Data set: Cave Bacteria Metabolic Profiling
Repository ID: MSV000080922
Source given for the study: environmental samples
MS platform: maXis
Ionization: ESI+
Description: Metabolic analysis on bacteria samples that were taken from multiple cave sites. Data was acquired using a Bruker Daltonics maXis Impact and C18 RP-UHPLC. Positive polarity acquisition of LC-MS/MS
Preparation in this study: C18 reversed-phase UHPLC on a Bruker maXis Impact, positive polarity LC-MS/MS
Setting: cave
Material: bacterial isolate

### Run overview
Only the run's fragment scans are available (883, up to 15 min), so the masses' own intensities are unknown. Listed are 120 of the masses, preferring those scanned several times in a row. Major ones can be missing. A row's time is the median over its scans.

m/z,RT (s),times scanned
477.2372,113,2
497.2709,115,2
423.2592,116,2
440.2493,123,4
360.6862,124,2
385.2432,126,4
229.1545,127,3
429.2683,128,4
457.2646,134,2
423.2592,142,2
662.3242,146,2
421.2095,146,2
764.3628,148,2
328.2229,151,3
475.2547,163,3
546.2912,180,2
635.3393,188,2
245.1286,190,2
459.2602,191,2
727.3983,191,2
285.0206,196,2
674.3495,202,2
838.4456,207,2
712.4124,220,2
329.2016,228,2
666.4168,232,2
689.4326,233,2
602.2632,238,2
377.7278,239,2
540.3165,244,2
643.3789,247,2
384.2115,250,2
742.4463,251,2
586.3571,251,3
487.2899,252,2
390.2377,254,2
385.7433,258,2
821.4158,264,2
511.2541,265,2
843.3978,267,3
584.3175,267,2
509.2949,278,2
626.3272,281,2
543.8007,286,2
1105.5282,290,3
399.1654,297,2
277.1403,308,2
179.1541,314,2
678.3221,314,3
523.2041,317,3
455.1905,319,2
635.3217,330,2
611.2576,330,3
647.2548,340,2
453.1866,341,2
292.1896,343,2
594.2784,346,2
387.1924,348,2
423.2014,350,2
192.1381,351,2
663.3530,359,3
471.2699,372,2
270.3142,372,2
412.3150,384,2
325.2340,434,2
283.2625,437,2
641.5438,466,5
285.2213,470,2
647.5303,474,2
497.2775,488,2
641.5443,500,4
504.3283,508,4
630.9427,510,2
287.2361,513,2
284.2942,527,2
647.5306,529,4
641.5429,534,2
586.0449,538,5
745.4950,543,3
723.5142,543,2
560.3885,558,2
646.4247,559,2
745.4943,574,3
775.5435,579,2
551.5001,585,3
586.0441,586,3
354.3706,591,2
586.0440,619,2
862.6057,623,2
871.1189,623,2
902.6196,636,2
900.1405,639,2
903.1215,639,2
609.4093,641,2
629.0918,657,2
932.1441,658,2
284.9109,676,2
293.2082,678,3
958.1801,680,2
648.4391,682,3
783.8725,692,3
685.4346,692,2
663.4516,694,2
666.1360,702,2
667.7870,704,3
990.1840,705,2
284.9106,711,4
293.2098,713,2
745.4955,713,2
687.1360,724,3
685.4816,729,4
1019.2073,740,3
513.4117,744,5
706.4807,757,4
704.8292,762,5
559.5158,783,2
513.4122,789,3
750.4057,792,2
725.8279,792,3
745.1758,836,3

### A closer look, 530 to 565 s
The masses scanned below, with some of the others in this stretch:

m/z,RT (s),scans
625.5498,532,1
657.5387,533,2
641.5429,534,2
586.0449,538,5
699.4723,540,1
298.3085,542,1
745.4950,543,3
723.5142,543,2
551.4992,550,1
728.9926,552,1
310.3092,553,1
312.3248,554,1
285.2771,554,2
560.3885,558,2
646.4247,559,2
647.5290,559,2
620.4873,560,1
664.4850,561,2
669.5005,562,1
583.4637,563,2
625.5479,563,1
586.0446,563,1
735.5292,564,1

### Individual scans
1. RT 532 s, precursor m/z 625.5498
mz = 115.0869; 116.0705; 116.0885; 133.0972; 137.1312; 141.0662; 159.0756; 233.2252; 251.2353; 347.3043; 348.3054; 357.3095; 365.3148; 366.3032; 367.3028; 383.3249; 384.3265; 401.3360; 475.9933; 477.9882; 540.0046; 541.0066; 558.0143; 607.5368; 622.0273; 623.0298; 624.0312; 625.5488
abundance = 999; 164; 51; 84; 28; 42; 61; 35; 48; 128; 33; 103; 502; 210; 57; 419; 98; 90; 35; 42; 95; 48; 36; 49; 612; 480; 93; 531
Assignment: Likely formula C37H72N2O5 ([M+H]+, ion C37H73N2O5+). Estimated probability 1.00. Class: Carboxylic acids and derivatives.
Peak formulas, by exact mass: 115.0869 = C5H11N2O+; 116.0705 = C5H10NO2+; 133.0972 = C5H13N2O2+; 141.0662 = C6H9N2O2+; 159.0756 = C6H11N2O3+; 251.2353 = C17H31O+; 357.3095 = C20H41N2O3+; 365.3148 = C22H41N2O2+; 366.3032 = C22H40NO3+; 383.3249 = C22H43N2O3+; 401.3360 = C22H45N2O4+; 607.5368 = C37H71N2O4+ loss of H2O; 625.5488 = C37H73N2O5+ (precursor)
Structure candidates for C37H72N2O5 [M+H]+, most likely first: Ornithine-containing lipid, CC(C)CCCCCCCCCCCC(=O)OC(CCCCCCCCCCCC(C)C)CC(=O)NC(CCCN)C(=O)O 0.15; CCCCCCCCCCCCCCC(CC(=O)NC(CCCN)C(=O)O)OC(=O)CCCCCCCCCCCC(C)C (in silico) 0.03; not listed 0.82

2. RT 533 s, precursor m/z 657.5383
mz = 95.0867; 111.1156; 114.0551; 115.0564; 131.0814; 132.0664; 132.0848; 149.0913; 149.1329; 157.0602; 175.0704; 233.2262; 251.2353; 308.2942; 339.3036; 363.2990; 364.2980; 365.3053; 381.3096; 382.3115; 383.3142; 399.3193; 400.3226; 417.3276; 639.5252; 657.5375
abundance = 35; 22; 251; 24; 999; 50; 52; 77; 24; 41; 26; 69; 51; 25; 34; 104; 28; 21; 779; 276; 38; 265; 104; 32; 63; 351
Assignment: Likely formula C37H72N2O7 ([M+H]+, ion C37H73N2O7+). Estimated probability 0.70.
Peak formulas, by exact mass: 114.0551 = C5H8NO2+; 131.0814 = C5H11N2O2+; 132.0664 = C5H10NO3+; 149.0913 = C5H13N2O3+; 157.0602 = C6H9N2O3+; 233.2262 = C17H29+; 251.2353 = C17H31O+; 381.3096 = C22H41N2O3+; 399.3193 = C22H43N2O4+; 639.5252 = C37H71N2O6+ loss of H2O; 657.5375 = C37H73N2O7+ (precursor)

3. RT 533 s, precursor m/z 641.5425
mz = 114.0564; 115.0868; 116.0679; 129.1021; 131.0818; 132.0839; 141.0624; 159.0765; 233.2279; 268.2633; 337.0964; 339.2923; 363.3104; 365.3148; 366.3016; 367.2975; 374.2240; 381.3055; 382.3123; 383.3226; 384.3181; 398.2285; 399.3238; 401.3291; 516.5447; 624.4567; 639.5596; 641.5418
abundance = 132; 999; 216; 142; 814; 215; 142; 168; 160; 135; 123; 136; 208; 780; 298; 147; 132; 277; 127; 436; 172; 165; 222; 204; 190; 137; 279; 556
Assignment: Small ions: 115.0868 C5H11N2O+, 114.0564 C5H8NO2+.

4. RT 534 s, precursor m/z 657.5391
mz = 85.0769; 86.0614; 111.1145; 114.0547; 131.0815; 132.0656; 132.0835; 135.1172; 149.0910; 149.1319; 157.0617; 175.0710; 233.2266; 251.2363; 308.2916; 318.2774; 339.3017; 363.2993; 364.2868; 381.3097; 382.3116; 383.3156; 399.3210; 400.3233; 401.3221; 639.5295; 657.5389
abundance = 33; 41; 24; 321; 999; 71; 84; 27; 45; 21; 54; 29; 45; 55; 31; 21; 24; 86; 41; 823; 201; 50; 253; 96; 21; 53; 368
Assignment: Likely formula C37H72N2O7 ([M+H]+, ion C37H73N2O7+). Estimated probability 0.71.
Peak formulas, by exact mass: 86.0614 = C4H8NO+; 114.0547 = C5H8NO2+; 131.0815 = C5H11N2O2+; 132.0656 = C5H10NO3+; 149.0910 = C5H13N2O3+; 157.0617 = C6H9N2O3+; 233.2266 = C17H29+; 251.2363 = C17H31O+; 381.3097 = C22H41N2O3+; 399.3210 = C22H43N2O4+; 639.5295 = C37H71N2O6+ loss of H2O; 657.5389 = C37H73N2O7+ (precursor)

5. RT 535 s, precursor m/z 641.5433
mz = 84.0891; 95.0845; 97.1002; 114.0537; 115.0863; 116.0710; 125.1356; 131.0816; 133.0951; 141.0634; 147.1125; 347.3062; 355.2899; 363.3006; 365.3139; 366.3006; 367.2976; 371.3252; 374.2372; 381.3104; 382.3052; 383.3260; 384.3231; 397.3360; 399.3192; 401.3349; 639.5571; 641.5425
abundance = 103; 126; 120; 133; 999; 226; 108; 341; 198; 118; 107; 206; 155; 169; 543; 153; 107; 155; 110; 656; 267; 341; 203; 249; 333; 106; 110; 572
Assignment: Small ions: 116.0710 C5H10NO2+, 115.0863 C5H11N2O+, 97.1002 C7H13+.

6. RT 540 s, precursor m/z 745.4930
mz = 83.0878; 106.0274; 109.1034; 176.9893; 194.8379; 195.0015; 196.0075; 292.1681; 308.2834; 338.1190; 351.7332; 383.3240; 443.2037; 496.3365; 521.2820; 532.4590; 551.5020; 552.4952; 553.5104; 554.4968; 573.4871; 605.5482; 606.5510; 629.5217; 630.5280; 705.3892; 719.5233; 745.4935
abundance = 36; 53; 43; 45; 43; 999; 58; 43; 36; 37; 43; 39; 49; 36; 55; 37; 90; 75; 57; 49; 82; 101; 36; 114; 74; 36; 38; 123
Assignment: Tentative composition C38H75NaO10P+.
Peak formulas, by exact mass: 605.5482 = C37H74NaO4+ loss of CHO6P; 745.4935 = C38H75NaO10P+ (precursor)

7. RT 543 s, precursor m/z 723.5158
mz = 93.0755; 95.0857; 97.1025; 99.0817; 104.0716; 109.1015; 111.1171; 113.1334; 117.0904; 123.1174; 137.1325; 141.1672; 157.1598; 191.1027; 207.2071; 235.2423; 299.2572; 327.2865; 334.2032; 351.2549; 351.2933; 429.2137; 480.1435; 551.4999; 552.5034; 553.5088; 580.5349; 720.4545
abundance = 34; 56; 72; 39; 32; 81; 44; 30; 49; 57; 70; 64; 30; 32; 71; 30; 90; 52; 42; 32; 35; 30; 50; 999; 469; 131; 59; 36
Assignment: Likely formula C38H75O10P ([M+H]+, ion C38H76O10P+). Estimated probability 0.90. Class: Glycerophospholipids.
Peak formulas, by exact mass: 95.0857 = C7H11+; 97.1025 = C7H13+; 109.1015 = C8H13+; 111.1171 = C8H15+; 117.0904 = C6H13O2+; 123.1174 = C9H15+; 137.1325 = C10H17+; 299.2572 = C18H35O3+; 327.2865 = C20H39O3+

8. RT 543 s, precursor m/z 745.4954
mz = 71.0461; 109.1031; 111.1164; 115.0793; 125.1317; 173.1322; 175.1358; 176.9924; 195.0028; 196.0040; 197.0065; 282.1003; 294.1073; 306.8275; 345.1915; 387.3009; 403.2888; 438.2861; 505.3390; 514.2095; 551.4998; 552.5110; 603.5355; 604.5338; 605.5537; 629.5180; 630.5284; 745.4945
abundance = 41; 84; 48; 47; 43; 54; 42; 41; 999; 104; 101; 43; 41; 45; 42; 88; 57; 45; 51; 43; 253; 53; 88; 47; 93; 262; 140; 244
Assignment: Appears at about the same time as scan 7, and together they fit one molecule, C38H75O10P, as [M+H]+ there and [M+Na]+ here. So this ion is probably C38H75NaO10P+.
Peak formulas, by exact mass: 109.1031 = C8H13+; 111.1164 = C8H15+; 125.1317 = C9H17+; 176.9924 = C3H7NaO5P+; 195.0028 = C3H9NaO6P+; 403.2888 = C25H39O4+; 603.5355 = C37H72NaO4+ loss of CH3O6P; 605.5537 = C37H74NaO4+ loss of CHO6P; 629.5180 = C35H75NaO5P+ loss of C3O5; 745.4945 = C38H75NaO10P+ (precursor)

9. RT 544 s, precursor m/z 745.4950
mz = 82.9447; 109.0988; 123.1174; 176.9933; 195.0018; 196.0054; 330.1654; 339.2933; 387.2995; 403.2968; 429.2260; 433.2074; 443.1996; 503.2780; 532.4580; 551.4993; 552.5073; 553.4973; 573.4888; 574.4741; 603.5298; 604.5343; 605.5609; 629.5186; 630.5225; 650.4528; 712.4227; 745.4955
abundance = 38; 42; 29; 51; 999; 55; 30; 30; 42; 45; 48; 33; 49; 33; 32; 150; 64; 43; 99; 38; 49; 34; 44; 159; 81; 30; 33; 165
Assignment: Comes out with scan 7, and the two masses fit one molecule, C38H75O10P, as [M+H]+ there and [M+Na]+ here. That would make the ion C38H75NaO10P+.
Peak formulas, by exact mass: 429.2260 = C18H38O9P+; 629.5186 = C35H75NaO5P+ loss of C3O5; 745.4955 = C38H75NaO10P+ (precursor)

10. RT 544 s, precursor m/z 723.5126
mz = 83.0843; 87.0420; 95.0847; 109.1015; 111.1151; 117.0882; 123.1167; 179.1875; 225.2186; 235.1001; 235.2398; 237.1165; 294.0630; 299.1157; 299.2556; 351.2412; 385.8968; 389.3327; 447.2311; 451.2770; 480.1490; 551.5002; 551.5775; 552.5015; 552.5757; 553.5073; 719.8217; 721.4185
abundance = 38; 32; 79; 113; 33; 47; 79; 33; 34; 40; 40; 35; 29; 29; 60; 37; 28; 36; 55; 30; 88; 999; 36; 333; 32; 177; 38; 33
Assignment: Tentative composition C38H76O10P+. Estimated probability 0.55.
Peak formulas, by exact mass: 95.0847 = C7H11+; 109.1015 = C8H13+; 123.1167 = C9H15+; 299.2556 = C18H35O3+; 447.2311 = C18H40O10P+

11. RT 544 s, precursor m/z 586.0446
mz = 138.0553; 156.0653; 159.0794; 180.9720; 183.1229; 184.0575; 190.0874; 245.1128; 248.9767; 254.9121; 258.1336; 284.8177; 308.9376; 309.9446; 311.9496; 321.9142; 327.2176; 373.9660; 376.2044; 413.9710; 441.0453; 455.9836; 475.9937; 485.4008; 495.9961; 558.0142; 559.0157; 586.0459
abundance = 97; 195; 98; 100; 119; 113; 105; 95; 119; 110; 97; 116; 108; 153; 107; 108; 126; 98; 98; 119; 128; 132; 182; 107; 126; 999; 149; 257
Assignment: Precursor loses C2H4 to 558.0142. Ranked ion formulas (unconfirmed): C15H23N3NaO16P2+ 0.76. If right, neutral C15H23N3O16P2, [M+Na]+. If C15H23N3NaO16P2+: assigned product ions: 558.0142 C13H19N3NaO16P2+, 138.0553 C7H8NO2+.

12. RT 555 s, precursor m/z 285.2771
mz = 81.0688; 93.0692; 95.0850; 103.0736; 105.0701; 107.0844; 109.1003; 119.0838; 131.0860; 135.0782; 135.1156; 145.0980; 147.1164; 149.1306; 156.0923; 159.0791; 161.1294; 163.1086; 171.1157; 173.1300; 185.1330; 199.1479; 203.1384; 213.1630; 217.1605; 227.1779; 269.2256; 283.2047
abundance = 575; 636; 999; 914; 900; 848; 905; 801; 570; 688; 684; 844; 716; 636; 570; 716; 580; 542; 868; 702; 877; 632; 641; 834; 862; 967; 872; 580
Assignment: Tentative composition C18H37O2+. This scan alone may not settle the call. Some main peaks are unassigned, so the spectrum may be mixed.

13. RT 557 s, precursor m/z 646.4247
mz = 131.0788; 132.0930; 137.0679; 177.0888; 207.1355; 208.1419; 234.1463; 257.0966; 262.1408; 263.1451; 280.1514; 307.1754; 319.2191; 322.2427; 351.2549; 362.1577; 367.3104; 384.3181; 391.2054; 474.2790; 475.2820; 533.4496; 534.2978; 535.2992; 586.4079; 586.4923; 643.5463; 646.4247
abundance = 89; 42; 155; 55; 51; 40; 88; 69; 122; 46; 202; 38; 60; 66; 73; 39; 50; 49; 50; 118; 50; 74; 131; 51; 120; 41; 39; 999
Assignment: Tentative composition C35H61NNaO8+. This scan alone may not settle the call. Estimated probability 0.64.
Peak formulas, by exact mass: 177.0888 = C9H14NaO2+; 207.1355 = C11H20NaO2+; 262.1408 = C13H21NNaO3+; 307.1754 = C14H27O7+; 362.1577 = C17H25NNaO6+; 391.2054 = C20H32NaO6+; 474.2790 = C25H41NNaO6+ loss of C10H20O2; 534.2978 = C27H45NNaO8+ loss of C8H16; 586.4079 = C33H57NNaO6+ loss of C2H4O2; 646.4247 = C35H61NNaO8+ (precursor)

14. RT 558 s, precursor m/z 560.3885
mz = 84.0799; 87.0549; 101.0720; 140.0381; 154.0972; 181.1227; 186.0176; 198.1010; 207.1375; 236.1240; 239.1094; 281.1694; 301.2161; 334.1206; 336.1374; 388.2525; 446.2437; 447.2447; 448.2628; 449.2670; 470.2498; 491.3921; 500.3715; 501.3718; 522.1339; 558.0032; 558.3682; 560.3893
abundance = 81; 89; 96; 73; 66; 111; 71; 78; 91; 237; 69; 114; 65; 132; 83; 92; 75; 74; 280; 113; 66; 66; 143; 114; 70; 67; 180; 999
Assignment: Tentative composition C31H55NNaO6+. This scan alone may not settle the call. Estimated probability 0.67.
Peak formulas, by exact mass: 84.0799 = C5H10N+; 181.1227 = C11H17O2+; 236.1240 = C11H19NNaO3+; 239.1094 = C16H15O2+; 281.1694 = C14H26NaO4+; 448.2628 = C23H39NNaO6+ loss of C8H16; 500.3715 = C29H51NNaO4+ loss of C2H4O2; 560.3893 = C31H55NNaO6+ (precursor)

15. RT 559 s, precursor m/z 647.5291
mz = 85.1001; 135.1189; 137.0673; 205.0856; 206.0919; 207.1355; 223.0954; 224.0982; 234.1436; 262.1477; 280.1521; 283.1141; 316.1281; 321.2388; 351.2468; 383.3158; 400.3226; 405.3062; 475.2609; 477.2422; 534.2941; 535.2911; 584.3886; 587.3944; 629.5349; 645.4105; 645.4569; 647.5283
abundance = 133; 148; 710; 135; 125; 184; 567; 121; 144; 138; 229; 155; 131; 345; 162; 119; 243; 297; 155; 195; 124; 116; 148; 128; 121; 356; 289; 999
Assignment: Tentative composition C37H72N2NaO5+. Another ion of the same compound would help confirm this.

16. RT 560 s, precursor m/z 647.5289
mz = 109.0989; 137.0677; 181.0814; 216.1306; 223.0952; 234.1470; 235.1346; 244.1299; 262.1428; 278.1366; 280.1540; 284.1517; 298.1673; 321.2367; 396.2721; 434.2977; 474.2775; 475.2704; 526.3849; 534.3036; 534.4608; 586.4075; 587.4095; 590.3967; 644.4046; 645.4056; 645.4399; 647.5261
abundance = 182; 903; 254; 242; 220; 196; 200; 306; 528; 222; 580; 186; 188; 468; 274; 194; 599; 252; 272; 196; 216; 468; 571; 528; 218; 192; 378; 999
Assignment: [M+Na]+ of C37H72N2O5; a weak lead is CCCCCCCCCCCCCCCCC(=O)OC(CCCCCCC)CCCCCCC(=O)NC(CCCN)C(=O)O or something close to it. Another ion of the same compound would help confirm this. Estimated probability 0.50.
Peak formulas, by exact mass: 137.0677 = C5H10N2NaO+; 181.0814 = C5H13N2O5+; 235.1346 = C14H19O3+; 298.1673 = C15H24NO5+; 647.5261 = C37H72N2NaO5+ (precursor)

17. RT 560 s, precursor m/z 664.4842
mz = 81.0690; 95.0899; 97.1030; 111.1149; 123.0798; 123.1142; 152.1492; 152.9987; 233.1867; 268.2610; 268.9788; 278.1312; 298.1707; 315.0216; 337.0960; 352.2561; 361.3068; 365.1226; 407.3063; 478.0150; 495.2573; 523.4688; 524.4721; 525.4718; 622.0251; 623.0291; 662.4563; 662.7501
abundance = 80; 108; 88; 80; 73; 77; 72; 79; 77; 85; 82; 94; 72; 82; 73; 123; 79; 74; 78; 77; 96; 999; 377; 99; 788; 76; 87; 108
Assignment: Tentative composition C35H71NO8P+. Estimated probability 0.75. Class: Glycerophospholipids.
Peak formulas, by exact mass: 81.0690 = C6H9+; 97.1030 = C7H13+; 123.0798 = C8H11O+; 268.2610 = C17H34NO+; 361.3068 = C24H41O2+; 523.4688 = C33H63O4+ loss of C2H8NO4P

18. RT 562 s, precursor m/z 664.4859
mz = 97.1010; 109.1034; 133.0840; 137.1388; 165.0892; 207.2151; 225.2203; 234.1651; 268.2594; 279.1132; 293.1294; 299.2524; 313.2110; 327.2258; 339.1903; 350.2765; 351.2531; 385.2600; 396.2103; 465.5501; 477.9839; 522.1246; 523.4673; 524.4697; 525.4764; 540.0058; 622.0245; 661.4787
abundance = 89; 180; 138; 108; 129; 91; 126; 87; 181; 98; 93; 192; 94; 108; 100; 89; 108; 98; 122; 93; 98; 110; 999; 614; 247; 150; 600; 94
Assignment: Likely formula C35H70NO8P ([M+H]+, ion C35H71NO8P+). Estimated probability 0.75. Class: Glycerophospholipids.
Peak formulas, by exact mass: 97.1010 = C7H13+; 165.0892 = C10H13O2+; 225.2203 = C15H29O+; 279.1132 = C15H20O3P+; 351.2531 = C21H35O4+; 396.2103 = C17H35NO7P+; 524.4697 = C32H62NO4+ loss of C3H9O4P

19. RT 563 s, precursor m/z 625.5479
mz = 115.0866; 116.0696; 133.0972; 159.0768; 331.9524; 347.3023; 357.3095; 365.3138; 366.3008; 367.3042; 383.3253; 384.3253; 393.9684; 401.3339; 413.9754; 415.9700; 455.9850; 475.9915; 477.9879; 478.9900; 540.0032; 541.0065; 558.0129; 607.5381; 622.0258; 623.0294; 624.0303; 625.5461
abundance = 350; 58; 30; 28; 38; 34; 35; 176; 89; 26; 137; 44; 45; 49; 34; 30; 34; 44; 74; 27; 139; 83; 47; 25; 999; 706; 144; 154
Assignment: Composition C37H73N2O5+; not identified further. Some main peaks are unassigned, so the spectrum may be mixed.

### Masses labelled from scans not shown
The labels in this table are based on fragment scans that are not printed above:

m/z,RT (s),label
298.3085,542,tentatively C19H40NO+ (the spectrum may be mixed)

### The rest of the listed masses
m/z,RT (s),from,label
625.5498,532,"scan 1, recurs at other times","probably C37H72N2O5 [M+H]+ (perhaps background, or a peak's tail)"
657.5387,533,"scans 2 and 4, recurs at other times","probably C37H72N2O7 [M+H]+ (perhaps background, or a peak's tail)"
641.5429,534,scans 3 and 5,not assigned
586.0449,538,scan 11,not assigned
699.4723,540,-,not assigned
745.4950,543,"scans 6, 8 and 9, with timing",probably [M+Na]+ of the molecule that gives 723.5142 (C38H75O10P)
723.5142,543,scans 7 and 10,probably C38H75O10P [M+H]+
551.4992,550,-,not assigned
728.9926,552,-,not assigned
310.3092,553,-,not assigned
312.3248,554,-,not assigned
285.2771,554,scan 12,tentatively C18H37O2+ (the spectrum may be mixed)
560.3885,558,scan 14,tentatively C31H55NNaO6+
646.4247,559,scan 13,tentatively C35H61NNaO8+
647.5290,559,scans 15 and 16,"tentatively CCCCCCCCCCCCCCCCC(=O)OC(CCCCCCC)CCCCCCC(=O)NC(CCCN)C(=O)O or an isomer, C37H72N2O5 [M+Na]+"
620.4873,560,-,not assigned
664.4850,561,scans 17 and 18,probably C35H70NO8P [M+H]+
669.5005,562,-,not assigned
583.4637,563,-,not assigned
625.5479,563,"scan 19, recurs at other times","probably C37H73N2O5+ (the spectrum may be mixed) (perhaps background, or a peak's tail)"
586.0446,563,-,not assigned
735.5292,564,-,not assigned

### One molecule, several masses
- At 543 s, 2 masses probably come from one molecule, C38H75O10P: 723.5142 [M+H]+ and 745.4950 [M+Na]+.